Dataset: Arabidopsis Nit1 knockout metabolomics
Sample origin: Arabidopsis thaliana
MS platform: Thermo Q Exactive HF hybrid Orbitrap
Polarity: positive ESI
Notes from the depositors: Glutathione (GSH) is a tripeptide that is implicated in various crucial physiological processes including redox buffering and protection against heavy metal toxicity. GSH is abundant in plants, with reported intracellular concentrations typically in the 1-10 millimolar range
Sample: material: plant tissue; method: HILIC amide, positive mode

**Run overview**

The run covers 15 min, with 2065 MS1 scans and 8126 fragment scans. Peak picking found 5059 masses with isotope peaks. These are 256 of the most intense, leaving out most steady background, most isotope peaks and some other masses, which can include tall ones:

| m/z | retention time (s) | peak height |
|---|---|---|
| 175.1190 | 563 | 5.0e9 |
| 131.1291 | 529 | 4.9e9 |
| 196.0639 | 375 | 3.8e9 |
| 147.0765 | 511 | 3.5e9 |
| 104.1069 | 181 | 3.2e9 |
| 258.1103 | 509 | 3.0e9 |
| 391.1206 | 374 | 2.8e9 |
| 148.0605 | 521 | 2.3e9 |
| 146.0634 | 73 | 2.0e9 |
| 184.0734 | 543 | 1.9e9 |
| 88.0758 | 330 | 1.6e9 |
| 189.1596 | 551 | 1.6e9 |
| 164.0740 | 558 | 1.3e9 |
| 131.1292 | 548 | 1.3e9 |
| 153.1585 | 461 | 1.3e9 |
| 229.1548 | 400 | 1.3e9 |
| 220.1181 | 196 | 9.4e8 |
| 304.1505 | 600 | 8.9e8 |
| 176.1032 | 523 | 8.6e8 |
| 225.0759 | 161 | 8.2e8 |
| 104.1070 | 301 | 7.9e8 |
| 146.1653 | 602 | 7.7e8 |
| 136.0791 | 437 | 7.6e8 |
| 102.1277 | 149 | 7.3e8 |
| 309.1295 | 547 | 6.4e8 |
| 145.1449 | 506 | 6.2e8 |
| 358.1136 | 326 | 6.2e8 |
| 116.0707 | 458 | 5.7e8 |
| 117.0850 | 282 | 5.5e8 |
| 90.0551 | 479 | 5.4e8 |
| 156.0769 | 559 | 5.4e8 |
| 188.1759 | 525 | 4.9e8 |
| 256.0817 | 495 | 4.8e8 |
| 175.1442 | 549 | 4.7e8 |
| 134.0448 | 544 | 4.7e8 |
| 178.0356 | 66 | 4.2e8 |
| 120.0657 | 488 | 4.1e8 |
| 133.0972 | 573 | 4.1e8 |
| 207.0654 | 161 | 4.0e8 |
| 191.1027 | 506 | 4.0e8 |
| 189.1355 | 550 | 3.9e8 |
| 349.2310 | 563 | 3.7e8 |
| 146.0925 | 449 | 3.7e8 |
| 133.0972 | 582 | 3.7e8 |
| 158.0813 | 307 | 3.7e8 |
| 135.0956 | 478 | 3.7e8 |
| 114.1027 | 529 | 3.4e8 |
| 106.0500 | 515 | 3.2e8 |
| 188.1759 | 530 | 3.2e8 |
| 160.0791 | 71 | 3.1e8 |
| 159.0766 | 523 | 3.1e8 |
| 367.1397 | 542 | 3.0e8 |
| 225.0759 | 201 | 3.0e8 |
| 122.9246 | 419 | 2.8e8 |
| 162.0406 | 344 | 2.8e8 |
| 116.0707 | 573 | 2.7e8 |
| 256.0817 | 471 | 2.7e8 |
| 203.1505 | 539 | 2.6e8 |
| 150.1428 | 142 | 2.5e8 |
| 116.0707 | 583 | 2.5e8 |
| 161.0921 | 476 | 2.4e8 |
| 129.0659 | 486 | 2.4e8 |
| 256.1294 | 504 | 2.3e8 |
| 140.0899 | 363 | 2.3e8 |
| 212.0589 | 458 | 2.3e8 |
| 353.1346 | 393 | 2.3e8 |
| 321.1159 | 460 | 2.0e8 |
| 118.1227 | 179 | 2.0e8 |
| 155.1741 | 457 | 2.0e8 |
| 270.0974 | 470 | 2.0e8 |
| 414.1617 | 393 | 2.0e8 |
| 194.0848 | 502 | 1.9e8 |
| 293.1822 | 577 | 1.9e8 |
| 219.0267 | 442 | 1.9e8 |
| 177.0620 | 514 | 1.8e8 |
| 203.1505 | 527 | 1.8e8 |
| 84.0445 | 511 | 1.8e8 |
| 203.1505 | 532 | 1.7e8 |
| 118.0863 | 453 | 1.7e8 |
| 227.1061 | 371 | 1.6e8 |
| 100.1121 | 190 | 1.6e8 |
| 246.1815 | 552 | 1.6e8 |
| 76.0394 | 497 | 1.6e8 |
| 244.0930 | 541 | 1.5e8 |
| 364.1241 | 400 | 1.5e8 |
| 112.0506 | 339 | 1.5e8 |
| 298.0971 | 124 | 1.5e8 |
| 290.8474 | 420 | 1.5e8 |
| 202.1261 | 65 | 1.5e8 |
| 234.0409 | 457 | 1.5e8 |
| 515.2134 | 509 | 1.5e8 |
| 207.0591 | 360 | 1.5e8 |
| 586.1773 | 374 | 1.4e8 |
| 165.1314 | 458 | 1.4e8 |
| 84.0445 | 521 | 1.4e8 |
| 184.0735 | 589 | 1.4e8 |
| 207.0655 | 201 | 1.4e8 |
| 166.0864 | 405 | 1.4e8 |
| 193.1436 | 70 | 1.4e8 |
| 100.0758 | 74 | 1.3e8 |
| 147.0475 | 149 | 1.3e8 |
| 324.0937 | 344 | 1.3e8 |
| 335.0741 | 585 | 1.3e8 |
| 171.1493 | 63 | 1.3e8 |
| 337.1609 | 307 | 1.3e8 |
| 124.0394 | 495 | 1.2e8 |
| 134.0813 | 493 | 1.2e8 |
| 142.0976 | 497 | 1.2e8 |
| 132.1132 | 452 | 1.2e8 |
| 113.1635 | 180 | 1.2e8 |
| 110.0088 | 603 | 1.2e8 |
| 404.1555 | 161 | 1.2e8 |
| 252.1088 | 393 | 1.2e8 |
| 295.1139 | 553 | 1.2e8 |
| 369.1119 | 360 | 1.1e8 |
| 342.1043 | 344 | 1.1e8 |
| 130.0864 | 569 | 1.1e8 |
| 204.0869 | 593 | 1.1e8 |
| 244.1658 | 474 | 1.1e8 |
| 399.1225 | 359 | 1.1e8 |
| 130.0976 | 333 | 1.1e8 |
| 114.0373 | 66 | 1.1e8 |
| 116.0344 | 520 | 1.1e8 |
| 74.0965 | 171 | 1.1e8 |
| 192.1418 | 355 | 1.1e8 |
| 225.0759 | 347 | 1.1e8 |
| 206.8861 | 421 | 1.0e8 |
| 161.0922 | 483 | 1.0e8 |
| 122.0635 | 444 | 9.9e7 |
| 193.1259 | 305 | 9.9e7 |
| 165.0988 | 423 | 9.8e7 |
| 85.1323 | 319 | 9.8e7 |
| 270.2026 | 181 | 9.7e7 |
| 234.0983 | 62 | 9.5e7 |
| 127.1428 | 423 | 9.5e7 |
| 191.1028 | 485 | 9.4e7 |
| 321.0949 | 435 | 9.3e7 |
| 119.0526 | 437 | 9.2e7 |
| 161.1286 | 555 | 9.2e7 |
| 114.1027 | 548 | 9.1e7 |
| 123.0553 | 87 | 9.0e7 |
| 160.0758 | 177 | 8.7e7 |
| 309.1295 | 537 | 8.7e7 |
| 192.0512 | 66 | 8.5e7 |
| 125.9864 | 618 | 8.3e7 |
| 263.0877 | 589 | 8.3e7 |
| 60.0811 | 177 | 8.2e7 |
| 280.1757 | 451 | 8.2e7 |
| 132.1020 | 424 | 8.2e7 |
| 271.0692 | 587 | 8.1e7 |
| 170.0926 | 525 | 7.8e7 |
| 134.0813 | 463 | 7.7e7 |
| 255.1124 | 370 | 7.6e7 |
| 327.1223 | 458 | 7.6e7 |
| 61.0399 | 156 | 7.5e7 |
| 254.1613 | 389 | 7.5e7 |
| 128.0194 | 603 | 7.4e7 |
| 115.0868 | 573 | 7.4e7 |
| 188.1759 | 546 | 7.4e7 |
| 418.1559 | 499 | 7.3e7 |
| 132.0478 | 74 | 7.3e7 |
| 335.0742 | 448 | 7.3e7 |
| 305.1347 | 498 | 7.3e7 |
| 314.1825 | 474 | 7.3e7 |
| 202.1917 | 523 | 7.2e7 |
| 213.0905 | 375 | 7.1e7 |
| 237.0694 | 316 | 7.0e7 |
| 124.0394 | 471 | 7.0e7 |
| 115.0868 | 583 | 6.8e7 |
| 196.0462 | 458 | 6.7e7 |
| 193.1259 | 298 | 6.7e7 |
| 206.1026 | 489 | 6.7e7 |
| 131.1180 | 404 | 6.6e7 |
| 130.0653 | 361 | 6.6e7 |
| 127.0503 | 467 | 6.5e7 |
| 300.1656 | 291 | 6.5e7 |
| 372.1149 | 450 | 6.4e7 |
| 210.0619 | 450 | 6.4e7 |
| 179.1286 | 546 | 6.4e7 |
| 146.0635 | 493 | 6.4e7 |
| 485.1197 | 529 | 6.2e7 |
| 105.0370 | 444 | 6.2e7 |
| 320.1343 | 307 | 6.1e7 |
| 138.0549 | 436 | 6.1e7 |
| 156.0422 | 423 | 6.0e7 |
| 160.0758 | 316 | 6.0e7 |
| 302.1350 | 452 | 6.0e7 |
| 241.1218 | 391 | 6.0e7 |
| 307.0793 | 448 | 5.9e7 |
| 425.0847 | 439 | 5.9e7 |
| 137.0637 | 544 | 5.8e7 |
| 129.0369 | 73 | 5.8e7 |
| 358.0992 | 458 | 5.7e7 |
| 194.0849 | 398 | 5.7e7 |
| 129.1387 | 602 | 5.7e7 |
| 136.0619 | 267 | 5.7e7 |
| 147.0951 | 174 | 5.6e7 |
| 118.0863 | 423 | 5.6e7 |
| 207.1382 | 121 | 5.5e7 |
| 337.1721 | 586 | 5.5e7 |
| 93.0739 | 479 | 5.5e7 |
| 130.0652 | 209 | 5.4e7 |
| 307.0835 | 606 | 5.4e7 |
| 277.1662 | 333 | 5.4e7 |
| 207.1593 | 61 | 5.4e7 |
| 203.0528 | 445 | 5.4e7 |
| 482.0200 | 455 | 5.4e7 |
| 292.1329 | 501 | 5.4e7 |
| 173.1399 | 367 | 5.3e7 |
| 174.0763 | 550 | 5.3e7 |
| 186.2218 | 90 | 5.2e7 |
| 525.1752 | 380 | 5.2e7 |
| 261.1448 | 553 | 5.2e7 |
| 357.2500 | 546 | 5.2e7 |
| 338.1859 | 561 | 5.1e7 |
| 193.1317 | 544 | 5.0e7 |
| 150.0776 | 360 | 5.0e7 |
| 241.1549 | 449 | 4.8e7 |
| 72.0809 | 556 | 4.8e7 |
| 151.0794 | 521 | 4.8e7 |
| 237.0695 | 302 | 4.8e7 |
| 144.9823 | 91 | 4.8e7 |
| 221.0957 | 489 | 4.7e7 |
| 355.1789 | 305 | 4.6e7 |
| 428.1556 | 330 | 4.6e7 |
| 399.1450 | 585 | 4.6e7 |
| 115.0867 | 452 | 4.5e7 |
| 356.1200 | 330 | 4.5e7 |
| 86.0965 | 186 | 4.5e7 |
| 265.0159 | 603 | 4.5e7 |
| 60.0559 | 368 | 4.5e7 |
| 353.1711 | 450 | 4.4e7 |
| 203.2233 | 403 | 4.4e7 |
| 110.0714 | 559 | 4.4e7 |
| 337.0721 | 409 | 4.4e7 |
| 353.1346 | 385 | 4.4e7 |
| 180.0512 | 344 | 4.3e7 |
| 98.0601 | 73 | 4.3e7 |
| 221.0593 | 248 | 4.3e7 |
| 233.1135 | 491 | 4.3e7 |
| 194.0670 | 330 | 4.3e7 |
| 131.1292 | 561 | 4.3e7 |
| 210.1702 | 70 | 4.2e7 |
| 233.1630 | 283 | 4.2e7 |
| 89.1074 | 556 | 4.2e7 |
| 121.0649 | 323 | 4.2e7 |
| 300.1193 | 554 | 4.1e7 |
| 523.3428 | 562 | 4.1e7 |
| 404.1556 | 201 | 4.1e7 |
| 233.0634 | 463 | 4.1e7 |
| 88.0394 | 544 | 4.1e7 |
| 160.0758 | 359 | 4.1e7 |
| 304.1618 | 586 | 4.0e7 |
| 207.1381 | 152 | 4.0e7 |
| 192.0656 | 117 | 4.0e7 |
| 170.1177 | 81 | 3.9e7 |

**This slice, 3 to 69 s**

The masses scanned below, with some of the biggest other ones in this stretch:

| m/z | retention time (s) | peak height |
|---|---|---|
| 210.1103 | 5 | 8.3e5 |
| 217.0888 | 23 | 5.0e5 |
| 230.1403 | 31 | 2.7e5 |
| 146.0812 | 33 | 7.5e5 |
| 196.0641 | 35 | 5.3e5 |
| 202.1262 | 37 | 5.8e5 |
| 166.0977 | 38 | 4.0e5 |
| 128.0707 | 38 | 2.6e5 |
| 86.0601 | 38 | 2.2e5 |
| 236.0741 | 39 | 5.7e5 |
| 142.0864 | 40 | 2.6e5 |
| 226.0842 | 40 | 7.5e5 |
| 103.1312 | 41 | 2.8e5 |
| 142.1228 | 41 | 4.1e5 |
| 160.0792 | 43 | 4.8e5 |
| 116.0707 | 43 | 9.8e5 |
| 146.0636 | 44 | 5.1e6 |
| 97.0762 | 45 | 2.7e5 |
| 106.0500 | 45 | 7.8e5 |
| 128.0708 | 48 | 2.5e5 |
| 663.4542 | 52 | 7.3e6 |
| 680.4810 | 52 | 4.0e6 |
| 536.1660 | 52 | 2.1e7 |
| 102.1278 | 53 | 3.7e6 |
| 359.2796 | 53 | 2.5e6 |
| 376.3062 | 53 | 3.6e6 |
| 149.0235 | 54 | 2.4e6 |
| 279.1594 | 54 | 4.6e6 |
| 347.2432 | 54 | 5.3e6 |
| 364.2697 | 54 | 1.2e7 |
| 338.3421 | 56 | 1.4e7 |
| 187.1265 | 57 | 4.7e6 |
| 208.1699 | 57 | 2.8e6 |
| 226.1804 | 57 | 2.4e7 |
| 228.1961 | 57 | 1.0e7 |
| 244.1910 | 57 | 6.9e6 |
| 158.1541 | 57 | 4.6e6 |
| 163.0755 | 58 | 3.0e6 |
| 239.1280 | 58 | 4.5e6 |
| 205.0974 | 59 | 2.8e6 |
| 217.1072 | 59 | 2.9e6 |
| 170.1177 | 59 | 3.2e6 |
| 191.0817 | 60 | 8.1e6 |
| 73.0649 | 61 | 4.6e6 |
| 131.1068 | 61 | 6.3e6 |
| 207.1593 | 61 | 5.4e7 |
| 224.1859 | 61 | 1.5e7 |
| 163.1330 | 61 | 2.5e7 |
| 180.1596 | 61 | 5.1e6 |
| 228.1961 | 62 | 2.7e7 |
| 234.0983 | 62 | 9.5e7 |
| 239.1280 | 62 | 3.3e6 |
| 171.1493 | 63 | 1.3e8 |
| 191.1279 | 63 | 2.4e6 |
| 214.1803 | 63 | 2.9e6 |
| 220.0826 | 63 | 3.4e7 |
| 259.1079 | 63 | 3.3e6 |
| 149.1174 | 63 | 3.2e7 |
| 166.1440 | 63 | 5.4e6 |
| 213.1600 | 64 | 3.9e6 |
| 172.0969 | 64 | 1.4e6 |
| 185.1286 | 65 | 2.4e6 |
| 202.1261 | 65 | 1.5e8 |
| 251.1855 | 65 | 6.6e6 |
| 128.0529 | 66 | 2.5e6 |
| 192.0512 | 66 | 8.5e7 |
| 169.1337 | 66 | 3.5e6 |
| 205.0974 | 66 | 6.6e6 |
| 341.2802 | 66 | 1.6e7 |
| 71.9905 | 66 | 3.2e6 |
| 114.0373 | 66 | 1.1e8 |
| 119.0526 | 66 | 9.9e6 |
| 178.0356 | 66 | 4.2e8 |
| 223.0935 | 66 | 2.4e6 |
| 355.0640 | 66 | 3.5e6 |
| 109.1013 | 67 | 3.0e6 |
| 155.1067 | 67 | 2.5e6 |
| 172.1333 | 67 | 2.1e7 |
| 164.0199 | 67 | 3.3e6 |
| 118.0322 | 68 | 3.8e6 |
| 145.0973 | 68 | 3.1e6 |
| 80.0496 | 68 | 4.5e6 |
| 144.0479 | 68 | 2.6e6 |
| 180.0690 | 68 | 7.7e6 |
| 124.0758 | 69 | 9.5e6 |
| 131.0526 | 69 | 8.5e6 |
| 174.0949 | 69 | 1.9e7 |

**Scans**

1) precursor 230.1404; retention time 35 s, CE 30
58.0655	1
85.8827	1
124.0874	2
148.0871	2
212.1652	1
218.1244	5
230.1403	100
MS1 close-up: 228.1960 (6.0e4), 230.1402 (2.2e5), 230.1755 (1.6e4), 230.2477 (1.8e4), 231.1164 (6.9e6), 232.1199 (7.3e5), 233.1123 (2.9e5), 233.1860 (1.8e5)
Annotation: Tentative composition C12H16N5+. This scan alone may not settle the call.

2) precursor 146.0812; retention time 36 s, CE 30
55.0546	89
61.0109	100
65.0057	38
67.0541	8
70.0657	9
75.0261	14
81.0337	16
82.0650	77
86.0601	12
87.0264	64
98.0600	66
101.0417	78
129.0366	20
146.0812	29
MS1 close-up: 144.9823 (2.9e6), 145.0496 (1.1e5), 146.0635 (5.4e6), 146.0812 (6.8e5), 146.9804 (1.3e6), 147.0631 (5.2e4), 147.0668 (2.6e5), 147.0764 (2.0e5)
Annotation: Composition C6H12NO3+; not identified further. The spectrum may be mixed.

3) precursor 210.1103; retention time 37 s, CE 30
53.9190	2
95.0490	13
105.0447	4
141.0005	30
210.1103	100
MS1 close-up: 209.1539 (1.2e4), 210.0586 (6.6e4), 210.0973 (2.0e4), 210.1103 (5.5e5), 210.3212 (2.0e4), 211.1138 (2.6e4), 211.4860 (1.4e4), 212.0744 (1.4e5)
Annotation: Composition C9H17NNaO3+; not identified further. This ion alone may not settle the call.

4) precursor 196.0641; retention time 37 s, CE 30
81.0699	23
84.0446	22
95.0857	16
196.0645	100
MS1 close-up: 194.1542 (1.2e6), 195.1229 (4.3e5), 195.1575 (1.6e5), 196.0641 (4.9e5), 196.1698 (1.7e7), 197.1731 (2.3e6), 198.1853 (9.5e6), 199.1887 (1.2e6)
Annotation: [M+H]+ of C6H13NO4S, probably MES, O=S(=O)(O)CCN1CCOCC1. This scan alone may not settle the call. (p = 0.88) The spectrum may be mixed.
Chance of each structure for C6H13NO4S [M+H]+: MES, O=S(=O)(O)CCN1CCOCC1, p=88% | not listed, p=12%
Fragment ions: 81.0699: C6H9+ | 84.0446: C4H6NO+ | 196.0645: C6H14NO4S+ (precursor)

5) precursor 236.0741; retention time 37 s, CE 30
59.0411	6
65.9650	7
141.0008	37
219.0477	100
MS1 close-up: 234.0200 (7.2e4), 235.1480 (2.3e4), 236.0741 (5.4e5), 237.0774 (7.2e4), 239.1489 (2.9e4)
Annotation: Tentative composition C12H14NO2S+. (p = 0.62).
Fragment ions: 141.0008: C6H5O2S+ (C6H9N lost) | 219.0477: C12H11O2S+ (NH3 lost)

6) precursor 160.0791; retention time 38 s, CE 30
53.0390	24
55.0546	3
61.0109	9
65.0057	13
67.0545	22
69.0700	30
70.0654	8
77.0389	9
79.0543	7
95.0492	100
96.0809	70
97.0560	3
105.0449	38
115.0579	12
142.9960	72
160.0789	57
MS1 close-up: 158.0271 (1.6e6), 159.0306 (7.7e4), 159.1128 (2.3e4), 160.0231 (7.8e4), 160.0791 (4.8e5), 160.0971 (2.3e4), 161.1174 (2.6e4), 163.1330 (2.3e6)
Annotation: [M+H]+ of C7H13NOS; a weak lead is 6-methylsulfinylhexanenitrile, C[S+]([O-])CCCCCC#N or something close to it. (p = 0.51).
Chance of each structure for C7H13NOS [M+H]+: 6-methylsulfinylhexanenitrile, C[S+]([O-])CCCCCC#N, p=37% | 6-(methylthio)hexanenitrile oxide, CSCCCCCC#[N+][O-], p=7% | not listed, p=56%
Fragment ions: 53.0390: C4H5+ | 61.0109: C2H5S+ (C5H9NO lost) | 65.0057: CH5OS+ (C6H9N lost) | 67.0545: C5H7+ (C2H7NOS lost) | 69.0700: C5H9+ (C2H5NOS lost) | 70.0654: C4H8N+ (C3H6OS lost) | 77.0389: C6H5+ | 79.0543: C6H7+ | 95.0492: C6H7O+ | 96.0809: C6H10N+ (CH4OS lost) | 115.0579: C6H11S+ (CH3NO lost) | 160.0789: C7H14NOS+ (precursor)

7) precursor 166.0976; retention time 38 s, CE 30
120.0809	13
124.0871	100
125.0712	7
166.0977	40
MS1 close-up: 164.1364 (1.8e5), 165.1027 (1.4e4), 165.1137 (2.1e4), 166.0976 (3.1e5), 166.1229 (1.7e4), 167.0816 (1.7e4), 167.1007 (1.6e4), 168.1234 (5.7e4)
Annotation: Likely formula C8H11N3O ([M+H]+, ion C8H12N3O+). (p = 0.86).
Fragment ions: 124.0871: C6H10N3+ (C2H2O lost) | 125.0712: C6H9N2O+ (C2H3N lost) | 166.0977: C8H12N3O+ (precursor)

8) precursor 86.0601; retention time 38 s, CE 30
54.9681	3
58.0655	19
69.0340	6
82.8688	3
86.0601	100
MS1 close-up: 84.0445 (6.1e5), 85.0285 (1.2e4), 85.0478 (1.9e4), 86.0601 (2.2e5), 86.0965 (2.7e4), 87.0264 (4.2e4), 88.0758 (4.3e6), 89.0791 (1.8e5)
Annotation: Likely formula C4H7NO ([M+H]+, ion C4H8NO+). (p = 0.74).
Chance of each structure: Methacrylamide, C=C(C)C(N)=O as [M+H]+, p=17% | 2-Pyrrolidinone, OC1=NCCC1 as [M+H]+, p=6% | 3-iminobutan-2-one, CC(=N)C(C)=O as [M+H]+, p=6% | gamma-Aminobutyric acid, NCCCC(=O)O as [M+H-H2O]+, p=3% | not listed, p=68%
Fragment ions: 58.0655: C3H8N+ (CO lost) | 69.0340: C4H5O+ (NH3 lost) | 86.0601: C4H8NO+ (precursor)

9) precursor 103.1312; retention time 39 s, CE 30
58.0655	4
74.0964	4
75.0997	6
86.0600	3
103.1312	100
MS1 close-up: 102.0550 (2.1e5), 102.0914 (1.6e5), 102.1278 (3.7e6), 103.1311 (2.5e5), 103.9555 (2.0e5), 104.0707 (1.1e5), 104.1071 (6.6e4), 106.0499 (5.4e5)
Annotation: Composition C6H16N+; not identified further. What was isolated is the M+1 isotope of that ion.

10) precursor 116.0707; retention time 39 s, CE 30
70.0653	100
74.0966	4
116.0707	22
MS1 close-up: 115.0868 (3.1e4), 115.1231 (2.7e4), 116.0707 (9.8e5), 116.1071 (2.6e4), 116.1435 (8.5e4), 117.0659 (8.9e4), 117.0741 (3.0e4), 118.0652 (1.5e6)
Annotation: [M+H]+ of C5H9NO2; probably Proline, O=C(O)C1CCCN1 or a near isomer. (p = 0.78). Class: Carboxylic acids and derivatives.
Chance of each structure for C5H9NO2 [M+H]+: Proline, O=C(O)C1CCCN1, p=43% | 2-(prop-1-enylamino)acetic acid, CC=CNCC(=O)O, p=3% | not listed, p=54%
Fragment ions: 70.0653: C4H8N+ (CH2O2 lost) | 116.0707: C5H10NO2+ (precursor)

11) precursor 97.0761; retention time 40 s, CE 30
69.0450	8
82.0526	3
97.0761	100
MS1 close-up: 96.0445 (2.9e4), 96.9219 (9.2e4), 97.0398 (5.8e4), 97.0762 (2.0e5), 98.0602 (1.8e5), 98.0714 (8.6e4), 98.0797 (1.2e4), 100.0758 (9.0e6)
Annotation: Likely formula C5H8N2 ([M+H]+, ion C5H9N2+). (p = 0.84).
Chance of each structure for C5H8N2 [M+H]+: 2-ethyl-1H-imidazole, CCc1ncc[nH]1, p=18% | 1-ethylimidazole, CCn1ccnc1, p=5% | 5-ethyl-1H-imidazole, CCc1cnc[nH]1, p=4% | not listed, p=73%
Fragment ions: 69.0450: C3H5N2+ (C2H4 lost) | 97.0761: C5H9N2+ (precursor)

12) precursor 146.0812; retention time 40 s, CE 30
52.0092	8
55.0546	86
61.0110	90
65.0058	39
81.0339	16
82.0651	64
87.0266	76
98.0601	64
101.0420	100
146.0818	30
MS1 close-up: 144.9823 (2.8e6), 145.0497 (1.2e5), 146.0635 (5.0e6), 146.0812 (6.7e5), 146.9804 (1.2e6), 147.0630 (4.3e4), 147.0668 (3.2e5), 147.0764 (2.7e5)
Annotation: Composition C6H12NO3+; not identified further. The spectrum may be mixed.

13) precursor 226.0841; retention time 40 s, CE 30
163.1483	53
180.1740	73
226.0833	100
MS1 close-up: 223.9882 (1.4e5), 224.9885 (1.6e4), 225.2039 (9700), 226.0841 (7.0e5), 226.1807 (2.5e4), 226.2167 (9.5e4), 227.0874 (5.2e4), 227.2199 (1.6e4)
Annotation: Composition C9H17KNO3+; not identified further. This ion alone may not settle the call.

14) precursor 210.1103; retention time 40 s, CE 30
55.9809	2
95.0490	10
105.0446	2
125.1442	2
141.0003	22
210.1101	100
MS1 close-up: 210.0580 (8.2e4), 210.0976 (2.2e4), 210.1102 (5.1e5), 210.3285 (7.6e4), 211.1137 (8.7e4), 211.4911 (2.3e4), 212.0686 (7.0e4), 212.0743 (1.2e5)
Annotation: Composition C9H17NNaO3+; not identified further. This ion alone may not settle the call.

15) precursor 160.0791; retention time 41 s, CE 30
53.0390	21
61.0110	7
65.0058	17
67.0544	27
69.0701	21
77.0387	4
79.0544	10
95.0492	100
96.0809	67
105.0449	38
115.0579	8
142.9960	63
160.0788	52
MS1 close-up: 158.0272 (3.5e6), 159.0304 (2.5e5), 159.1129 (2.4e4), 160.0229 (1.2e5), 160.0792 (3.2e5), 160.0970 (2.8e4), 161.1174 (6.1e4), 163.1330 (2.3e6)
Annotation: [M+H]+ of C7H13NOS; a weak lead is 6-methylsulfinylhexanenitrile, C[S+]([O-])CCCCCC#N or something close to it. (p = 0.51).
Chance of each structure for C7H13NOS [M+H]+: 6-methylsulfinylhexanenitrile, C[S+]([O-])CCCCCC#N, p=37% | 6-(methylthio)hexanenitrile oxide, CSCCCCCC#[N+][O-], p=7% | not listed, p=56%
Fragment ions: 53.0390: C4H5+ | 61.0110: C2H5S+ (C5H9NO lost) | 65.0058: CH5OS+ (C6H9N lost) | 67.0544: C5H7+ (C2H7NOS lost) | 69.0701: C5H9+ (C2H5NOS lost) | 79.0544: C6H7+ | 95.0492: C6H7O+ | 96.0809: C6H10N+ (CH4OS lost) | 115.0579: C6H11S+ (CH3NO lost) | 160.0788: C7H14NOS+ (precursor)

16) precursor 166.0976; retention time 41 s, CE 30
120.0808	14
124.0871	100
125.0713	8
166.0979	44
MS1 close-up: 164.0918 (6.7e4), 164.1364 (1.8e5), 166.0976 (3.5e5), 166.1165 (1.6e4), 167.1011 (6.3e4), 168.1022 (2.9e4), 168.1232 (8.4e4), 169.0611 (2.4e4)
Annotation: Likely formula C8H11N3O ([M+H]+, ion C8H12N3O+). (p = 0.86).
Fragment ions: 124.0871: C6H10N3+ (C2H2O lost) | 125.0713: C6H9N2O+ (C2H3N lost) | 166.0979: C8H12N3O+ (precursor)

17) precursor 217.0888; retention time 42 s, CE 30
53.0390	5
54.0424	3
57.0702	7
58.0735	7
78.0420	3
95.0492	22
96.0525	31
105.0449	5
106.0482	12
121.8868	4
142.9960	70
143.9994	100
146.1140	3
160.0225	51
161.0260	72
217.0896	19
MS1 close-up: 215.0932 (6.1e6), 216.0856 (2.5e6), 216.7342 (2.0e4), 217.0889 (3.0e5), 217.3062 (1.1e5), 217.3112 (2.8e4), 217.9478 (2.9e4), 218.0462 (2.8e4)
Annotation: Reads as magnesium adduct ion (MgC4H16N3O4Na+). (p = 0.55)

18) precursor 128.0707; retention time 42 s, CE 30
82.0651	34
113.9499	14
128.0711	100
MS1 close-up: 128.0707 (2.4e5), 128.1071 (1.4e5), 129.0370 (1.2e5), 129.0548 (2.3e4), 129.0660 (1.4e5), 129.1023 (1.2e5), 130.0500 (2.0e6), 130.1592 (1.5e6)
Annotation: Composition C6H10NO2+; not identified further. This scan alone may not settle the call. (p = 0.96).
Fragment ions: 82.0651: C5H8N+ (CH2O2 lost) | 128.0711: C6H10NO2+ (precursor)

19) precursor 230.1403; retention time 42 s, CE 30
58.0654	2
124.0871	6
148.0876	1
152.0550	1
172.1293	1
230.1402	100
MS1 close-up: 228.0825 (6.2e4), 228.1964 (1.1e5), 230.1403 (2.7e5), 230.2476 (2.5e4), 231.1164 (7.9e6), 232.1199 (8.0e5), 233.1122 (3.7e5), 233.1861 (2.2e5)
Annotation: Tentative composition C12H16N5+. (p = 0.77).
Fragment ions: 58.0654: C3H8N+ | 124.0871: C6H10N3+ | 148.0876: C8H10N3+ (C4H6N2 lost) | 230.1402: C12H16N5+ (precursor)

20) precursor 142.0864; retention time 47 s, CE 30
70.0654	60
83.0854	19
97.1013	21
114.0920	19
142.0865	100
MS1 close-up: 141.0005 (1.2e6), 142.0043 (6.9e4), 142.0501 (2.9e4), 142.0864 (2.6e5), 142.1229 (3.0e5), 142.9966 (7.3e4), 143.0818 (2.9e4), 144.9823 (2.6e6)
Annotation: Composition C7H12NO2+; not identified further. (p = 0.99).
Chance of each structure for C7H13NO3 [M+H-H2O]+: 1-(1-hydroxyethyl)pyrrolidine-2-carboxylic acid, CC(O)N1CCCC1C(=O)O, p=13% | not listed, p=87%
Fragment ions: 70.0654: C4H8N+ (C3H4O2 lost) | 83.0854: C6H11+ (CHNO2 lost) | 114.0920: C6H12NO+ (CO lost) | 142.0865: C7H12NO2+ (precursor)

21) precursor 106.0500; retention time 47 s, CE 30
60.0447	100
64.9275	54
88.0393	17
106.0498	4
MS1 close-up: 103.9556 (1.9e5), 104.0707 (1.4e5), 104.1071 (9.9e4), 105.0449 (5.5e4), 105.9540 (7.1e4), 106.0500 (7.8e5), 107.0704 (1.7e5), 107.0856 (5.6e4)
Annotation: Likely formula C3H7NO3 ([M+H]+, ion C3H8NO3+). (p = 0.98). Class: Carboxylic acids and derivatives.
Chance of each structure for C3H7NO3 [M+H]+: SERINE, NC(CO)C(=O)O, p=41% | not listed, p=59%
Fragment ions: 60.0447: C2H6NO+ (CH2O2 lost) | 88.0393: C3H6NO2+ (H2O lost) | 106.0498: C3H8NO3+ (precursor)

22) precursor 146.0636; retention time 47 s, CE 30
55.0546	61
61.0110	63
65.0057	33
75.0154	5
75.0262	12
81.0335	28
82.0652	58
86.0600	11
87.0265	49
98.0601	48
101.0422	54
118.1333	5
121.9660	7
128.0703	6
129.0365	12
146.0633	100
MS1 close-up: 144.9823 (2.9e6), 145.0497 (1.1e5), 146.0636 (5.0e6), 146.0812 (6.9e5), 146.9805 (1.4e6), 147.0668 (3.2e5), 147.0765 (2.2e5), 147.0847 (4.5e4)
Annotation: Composition C6H12NOS+; not identified further. (p = 1.00). Class: Sulfoxides.
Fragment ions: 55.0546: C4H7+ (C2H5NOS lost) | 61.0110: C2H5S+ (C4H7NO lost) | 65.0057: CH5OS+ (C5H7N lost) | 75.0262: C3H7S+ (C3H5NO lost) | 81.0335: C5H5O+ | 82.0652: C5H8N+ (CH4OS lost) | 86.0600: C4H8NO+ (C2H4S lost) | 87.0265: C4H7S+ (C2H5NO lost) | 98.0601: C5H8NO+ (CH4S lost) | 101.0422: C5H9S+ (CH3NO lost) | 129.0365: C6H9OS+ (NH3 lost) | 146.0633: C6H12NOS+ (precursor)

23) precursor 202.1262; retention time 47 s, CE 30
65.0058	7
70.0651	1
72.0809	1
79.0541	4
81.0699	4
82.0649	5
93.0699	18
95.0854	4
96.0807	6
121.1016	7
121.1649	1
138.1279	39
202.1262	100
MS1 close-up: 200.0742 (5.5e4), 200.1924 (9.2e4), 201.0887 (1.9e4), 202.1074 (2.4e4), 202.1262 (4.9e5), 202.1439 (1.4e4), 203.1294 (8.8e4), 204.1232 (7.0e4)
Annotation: Level 2: 9-methanesulfinylnonanenitrile | C10H19NOS | [M+H]+ | CS(=O)CCCCCCCCC#N Regioisomers cannot be ruled out by MS2. Class: Organosulfur compounds > Sulfoxides.
Fragment ions: 79.0541: C6H7+ | 81.0699: C6H9+ | 82.0649: C5H8N+ (*CCCCC#N) | 93.0699: C7H9+ | 95.0854: C7H11+ | 96.0807: C6H10N+ (*CCCCCC#N) | 121.1016: C9H13+ | 138.1279: C9H16N+ (*CCCCCCCCC#N) | 202.1262: C10H20NOS+ (precursor)

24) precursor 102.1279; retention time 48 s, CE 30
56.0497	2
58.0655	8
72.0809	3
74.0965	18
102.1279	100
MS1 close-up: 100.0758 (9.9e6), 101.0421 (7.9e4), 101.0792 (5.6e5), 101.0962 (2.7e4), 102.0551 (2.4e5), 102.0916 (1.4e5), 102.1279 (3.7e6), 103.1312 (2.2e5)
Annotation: Likely formula C6H15N ([M+H]+, ion C6H16N+). (p = 0.92). Class: Organonitrogen compounds.
Chance of each structure for C6H15N [M+H]+: Triethylamine, CCN(CC)CC, p=45% | not listed, p=55%
Fragment ions: 58.0655: C3H8N+ (C3H8 lost) | 72.0809: C4H10N+ (C2H6 lost) | 74.0965: C4H12N+ (C2H4 lost) | 102.1279: C6H16N+ (precursor)

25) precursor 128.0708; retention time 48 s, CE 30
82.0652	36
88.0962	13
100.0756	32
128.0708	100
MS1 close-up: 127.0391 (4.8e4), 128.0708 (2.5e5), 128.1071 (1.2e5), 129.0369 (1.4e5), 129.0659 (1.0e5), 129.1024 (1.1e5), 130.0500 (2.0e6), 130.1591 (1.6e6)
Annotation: Composition C6H10NO2+; not identified further. (p = 0.98).
Fragment ions: 82.0652: C5H8N+ (CH2O2 lost) | 100.0756: C5H10NO+ (CO lost) | 128.0708: C6H10NO2+ (precursor)

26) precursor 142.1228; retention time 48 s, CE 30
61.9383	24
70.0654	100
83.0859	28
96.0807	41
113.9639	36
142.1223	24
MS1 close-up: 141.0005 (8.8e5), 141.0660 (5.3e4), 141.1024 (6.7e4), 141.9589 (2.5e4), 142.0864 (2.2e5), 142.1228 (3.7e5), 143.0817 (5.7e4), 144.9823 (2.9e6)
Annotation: Composition C8H16NO+; not identified further. (p = 1.00).
Chance of each structure for C8H17NO2 [M+H-H2O]+: Pregabalin, CC(C)CC(CN)CC(=O)O, p=14% | not listed, p=86%
Fragment ions: 70.0654: C4H8N+ (C4H8O lost) | 83.0859: C6H11+ (C2H5NO lost) | 96.0807: C6H10N+ (C2H6O lost) | 142.1223: C8H16NO+ (precursor)

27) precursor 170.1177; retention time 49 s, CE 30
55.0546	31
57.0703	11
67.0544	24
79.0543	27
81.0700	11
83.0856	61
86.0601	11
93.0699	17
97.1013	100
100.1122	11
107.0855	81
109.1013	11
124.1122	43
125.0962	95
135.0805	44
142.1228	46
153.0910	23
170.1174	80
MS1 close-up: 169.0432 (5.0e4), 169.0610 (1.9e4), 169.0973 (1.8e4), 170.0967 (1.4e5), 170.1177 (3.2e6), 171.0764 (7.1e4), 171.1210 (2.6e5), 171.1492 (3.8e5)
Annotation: Composition C9H16NO2+; not identified further. (p = 1.00).
Fragment ions: 55.0546: C4H7+ | 57.0703: C4H9+ | 67.0544: C5H7+ | 79.0543: C6H7+ (C3H9NO2 lost) | 81.0700: C6H9+ (C3H7NO2 lost) | 83.0856: C6H11+ (C3H5NO2 lost) | 86.0601: C4H8NO+ (C5H8O lost) | 93.0699: C7H9+ (C2H7NO2 lost) | 97.1013: C7H13+ (C2H3NO2 lost) | 100.1122: C6H14N+ (C3H2O2 lost) | 107.0855: C8H11+ (CH5NO2 lost) | 109.1013: C8H13+ (CH3NO2 lost) | 124.1122: C8H14N+ (CH2O2 lost) | 125.0962: C8H13O+ (CH3NO lost) | 135.0805: C9H11O+ (H2O + NH3 lost) | 142.1228: C8H16NO+ (CO lost) | 153.0910: C9H13O2+ (NH3 lost) | 170.1174: C9H16NO2+ (precursor)

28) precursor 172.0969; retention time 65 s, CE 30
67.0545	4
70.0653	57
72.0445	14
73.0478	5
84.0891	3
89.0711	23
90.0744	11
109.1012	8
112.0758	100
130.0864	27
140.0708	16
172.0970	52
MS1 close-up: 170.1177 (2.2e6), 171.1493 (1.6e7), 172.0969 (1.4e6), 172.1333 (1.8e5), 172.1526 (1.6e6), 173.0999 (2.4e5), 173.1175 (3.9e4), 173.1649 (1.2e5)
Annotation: Likely formula C8H13NO3 ([M+H]+, ion C8H14NO3+). (p = 0.73) The spectrum may be mixed.
Fragment ions: 70.0653: C4H8N+ | 72.0445: C3H6NO+ | 112.0758: C6H10NO+ (C2H4O2 lost) | 130.0864: C6H12NO2+ (C2H2O lost) | 140.0708: C7H10NO2+ (CH4O lost) | 172.0970: C8H14NO3+ (precursor)

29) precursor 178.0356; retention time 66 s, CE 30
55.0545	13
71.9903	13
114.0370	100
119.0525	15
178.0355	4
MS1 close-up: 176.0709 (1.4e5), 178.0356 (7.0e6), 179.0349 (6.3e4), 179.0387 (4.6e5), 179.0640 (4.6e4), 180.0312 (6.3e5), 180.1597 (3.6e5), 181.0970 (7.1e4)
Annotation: [M+H]+, C6H11NOS2, CS(=O)CCCCN=C=S, sulforaphane [level 2] Stereochemistry is not determined. Class: Organosulfur compounds > Sulfoxides.
Fragment ions: 55.0545: C4H7+ | 71.9903: C2H2NS+ | 114.0370: C5H8NS+ (*CCCCN=C=S) | 119.0525: C5H11OS+ (*CCCCS(C)=O) | 178.0355: C6H12NOS2+ (precursor)

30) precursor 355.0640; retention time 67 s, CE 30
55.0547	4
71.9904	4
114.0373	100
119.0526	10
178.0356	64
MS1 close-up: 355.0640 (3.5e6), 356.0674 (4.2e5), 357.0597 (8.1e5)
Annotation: Comes out with scan 29, and together they fit one molecule, C6H11NOS2, as [M+H]+ there and [2M+H]+ here. Going by this scan only: The ion at 178.0356 would be the monomer if this is a proton-bound dimer. Candidate ion formulas, none certain: C11H19N2O7S2+, score 0.15.

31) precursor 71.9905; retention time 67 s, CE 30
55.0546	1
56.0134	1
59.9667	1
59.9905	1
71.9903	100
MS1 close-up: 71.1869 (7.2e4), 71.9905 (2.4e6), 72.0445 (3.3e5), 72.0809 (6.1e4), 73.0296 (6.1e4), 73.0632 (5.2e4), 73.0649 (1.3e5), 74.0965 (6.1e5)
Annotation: Elutes with scan 29, which has this ion among its fragments, so it may be a piece formed before the scan. From this scan alone: Composition C2H2NS+; not identified further. May be an in-source fragment.

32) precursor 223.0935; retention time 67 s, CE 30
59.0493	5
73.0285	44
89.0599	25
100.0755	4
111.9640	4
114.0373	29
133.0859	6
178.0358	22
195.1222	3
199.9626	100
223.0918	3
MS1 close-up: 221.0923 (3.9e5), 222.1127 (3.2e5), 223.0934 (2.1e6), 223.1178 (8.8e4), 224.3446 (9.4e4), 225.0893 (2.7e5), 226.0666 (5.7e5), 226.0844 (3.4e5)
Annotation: Losses from the precursor: C2H7N to 178.0358. Low-mass fragments fit 133.0859 C6H13O3+, 89.0599 C4H9O2+, 73.0285 C3H5O2+. Possible markers: 89.0599 (polyethylene glycol unit).

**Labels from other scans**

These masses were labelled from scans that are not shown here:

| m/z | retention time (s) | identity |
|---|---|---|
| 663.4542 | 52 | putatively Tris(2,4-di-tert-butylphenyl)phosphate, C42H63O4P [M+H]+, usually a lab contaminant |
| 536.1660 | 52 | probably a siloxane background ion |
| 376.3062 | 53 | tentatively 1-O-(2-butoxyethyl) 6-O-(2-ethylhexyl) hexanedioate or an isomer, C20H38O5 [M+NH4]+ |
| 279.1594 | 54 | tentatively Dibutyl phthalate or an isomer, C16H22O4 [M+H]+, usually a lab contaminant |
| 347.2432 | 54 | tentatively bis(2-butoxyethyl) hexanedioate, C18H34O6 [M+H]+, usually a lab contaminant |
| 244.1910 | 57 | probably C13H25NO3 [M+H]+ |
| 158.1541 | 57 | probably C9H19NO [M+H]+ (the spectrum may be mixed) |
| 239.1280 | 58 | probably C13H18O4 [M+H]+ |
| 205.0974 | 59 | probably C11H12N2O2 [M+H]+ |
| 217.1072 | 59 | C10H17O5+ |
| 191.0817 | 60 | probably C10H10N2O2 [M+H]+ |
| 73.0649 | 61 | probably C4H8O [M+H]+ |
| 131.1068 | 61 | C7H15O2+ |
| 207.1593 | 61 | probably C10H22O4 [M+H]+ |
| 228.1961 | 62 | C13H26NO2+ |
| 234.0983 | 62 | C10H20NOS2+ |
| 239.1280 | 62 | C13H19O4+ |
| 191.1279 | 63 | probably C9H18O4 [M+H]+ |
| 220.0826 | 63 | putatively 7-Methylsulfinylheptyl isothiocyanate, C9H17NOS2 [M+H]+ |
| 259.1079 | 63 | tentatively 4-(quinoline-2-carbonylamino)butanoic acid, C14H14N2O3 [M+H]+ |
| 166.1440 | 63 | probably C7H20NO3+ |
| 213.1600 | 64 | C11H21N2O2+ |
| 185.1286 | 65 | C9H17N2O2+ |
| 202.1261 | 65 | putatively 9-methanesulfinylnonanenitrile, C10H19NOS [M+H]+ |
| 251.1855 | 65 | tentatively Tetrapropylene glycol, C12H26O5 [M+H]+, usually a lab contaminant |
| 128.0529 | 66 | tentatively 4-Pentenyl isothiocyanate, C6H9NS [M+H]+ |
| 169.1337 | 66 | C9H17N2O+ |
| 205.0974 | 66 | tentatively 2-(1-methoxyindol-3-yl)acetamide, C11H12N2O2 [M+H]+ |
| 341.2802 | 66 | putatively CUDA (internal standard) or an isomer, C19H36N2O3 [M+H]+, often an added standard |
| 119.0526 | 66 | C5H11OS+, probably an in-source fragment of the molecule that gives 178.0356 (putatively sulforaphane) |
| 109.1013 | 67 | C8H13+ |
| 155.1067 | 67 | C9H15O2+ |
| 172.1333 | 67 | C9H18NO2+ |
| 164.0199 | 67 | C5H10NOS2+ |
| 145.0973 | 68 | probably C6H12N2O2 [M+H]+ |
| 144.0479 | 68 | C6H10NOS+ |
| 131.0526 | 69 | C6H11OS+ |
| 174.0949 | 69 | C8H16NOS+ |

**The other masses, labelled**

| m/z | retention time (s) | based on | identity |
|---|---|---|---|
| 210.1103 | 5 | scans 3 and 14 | probably C9H17NNaO3+ |
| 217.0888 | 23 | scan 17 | probably a magnesium adduct ion |
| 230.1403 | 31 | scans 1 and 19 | tentatively C12H16N5+ |
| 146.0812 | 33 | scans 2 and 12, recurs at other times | probably C6H12NO3+ (the spectrum may be mixed) (perhaps background, or a peak's tail) |
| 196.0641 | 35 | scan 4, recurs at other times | likely MES, C6H13NO4S [M+H]+ (the spectrum may be mixed), usually a lab contaminant (perhaps background, or a peak's tail) |
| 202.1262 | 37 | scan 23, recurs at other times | putatively 9-methanesulfinylnonanenitrile, C10H19NOS [M+H]+ (perhaps background, or a peak's tail) |
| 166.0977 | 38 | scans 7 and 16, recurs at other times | probably C8H11N3O [M+H]+ (perhaps background, or a peak's tail) |
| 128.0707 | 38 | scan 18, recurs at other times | probably C6H10NO2+ (perhaps background, or a peak's tail) |
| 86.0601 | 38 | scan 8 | probably C4H7NO [M+H]+ |
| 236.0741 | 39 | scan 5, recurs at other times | tentatively C12H14NO2S+ (perhaps background, or a peak's tail) |
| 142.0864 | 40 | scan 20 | C7H12NO2+ |
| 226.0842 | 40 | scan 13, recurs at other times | probably C9H17KNO3+ (perhaps background, or a peak's tail) |
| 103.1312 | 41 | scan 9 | perhaps an isotope peak of C6H16N+ |
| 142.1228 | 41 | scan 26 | C8H16NO+ |
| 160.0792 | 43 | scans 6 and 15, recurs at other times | tentatively 6-methylsulfinylhexanenitrile or an isomer, C7H13NOS [M+H]+ (perhaps background, or a peak's tail) |
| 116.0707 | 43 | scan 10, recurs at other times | likely Proline or an isomer, C5H9NO2 [M+H]+ (perhaps background, or a peak's tail) |
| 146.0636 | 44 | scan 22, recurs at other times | C6H12NOS+ (perhaps background, or a peak's tail) |
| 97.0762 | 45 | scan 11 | probably C5H8N2 [M+H]+ |
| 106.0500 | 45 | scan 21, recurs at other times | probably C3H7NO3 [M+H]+ (perhaps background, or a peak's tail) |
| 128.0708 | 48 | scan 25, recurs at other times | C6H10NO2+ (perhaps background, or a peak's tail) |
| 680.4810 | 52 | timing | probably [M+NH4]+ of the molecule that gives 663.4542 (putatively Tris(2,4-di-tert-butylphenyl)phosphate), usually a lab contaminant |
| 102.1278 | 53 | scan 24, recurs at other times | probably C6H15N [M+H]+ (perhaps background, or a peak's tail) |
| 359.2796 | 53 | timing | probably [M+H]+ of the molecule that gives 376.3062 (C20H38O5) |
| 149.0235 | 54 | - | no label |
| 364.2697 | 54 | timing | probably [M+NH4]+ of the molecule that gives 347.2432 (tentatively bis(2-butoxyethyl) hexanedioate), usually a lab contaminant |
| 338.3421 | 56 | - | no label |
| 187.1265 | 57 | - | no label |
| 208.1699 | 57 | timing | probably [M+H-2H2O]+ of the molecule that gives 244.1910 (C13H25NO3) |
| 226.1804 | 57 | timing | probably [M+H-H2O]+ of the molecule that gives 244.1910 (C13H25NO3) |
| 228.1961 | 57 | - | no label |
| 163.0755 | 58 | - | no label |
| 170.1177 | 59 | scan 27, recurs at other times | C9H16NO2+ (perhaps background, or a peak's tail) |
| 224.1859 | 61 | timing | probably [M+NH4]+ of the molecule that gives 207.1593 (C10H22O4) |
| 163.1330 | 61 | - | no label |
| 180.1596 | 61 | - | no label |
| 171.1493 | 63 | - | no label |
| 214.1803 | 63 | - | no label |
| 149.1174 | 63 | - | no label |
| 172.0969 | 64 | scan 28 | probably C8H13NO3 [M+H]+ (the spectrum may be mixed) |
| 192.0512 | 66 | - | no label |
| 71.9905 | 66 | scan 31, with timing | C2H2NS+, probably an in-source fragment of the molecule that gives 178.0356 (putatively sulforaphane) |
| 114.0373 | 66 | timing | probably an in-source fragment of the molecule that gives 178.0356 (putatively sulforaphane) |
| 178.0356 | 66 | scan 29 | putatively sulforaphane, C6H11NOS2 [M+H]+ |
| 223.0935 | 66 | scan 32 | no label |
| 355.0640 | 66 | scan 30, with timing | probably [2M+H]+ of the molecule that gives 178.0356 (putatively sulforaphane) |
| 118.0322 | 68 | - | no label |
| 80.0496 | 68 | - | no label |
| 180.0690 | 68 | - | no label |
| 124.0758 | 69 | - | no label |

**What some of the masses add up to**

- At 52 s, 2 masses probably come from one molecule, putatively Tris(2,4-di-tert-butylphenyl)phosphate (C42H63O4P), usually a lab contaminant: 663.4542 [M+H]+ and 680.4810 [M+NH4]+.
- At 53 s, 2 masses probably come from one molecule, tentatively 1-O-(2-butoxyethyl) 6-O-(2-ethylhexyl) hexanedioate or an isomer (C20H38O5): 376.3062 [M+NH4]+ and 359.2796 [M+H]+.
- At 54 s, 2 masses probably come from one molecule, tentatively bis(2-butoxyethyl) hexanedioate (C18H34O6), usually a lab contaminant: 347.2432 [M+H]+ and 364.2697 [M+NH4]+.
- At 57 s, 3 masses probably come from one molecule, C13H25NO3: 244.1910 [M+H]+, 226.1804 [M+H-H2O]+ and 208.1699 [M+H-2H2O]+.
- At 61 s, 2 masses probably come from one molecule, C10H22O4: 207.1593 [M+H]+ and 224.1859 [M+NH4]+.
- At 66 s, 5 masses probably come from one molecule, putatively sulforaphane (C6H11NOS2): 178.0356 [M+H]+, 355.0640 [2M+H]+, 71.9905 fragment, 114.0373 fragment and 119.0526 fragment.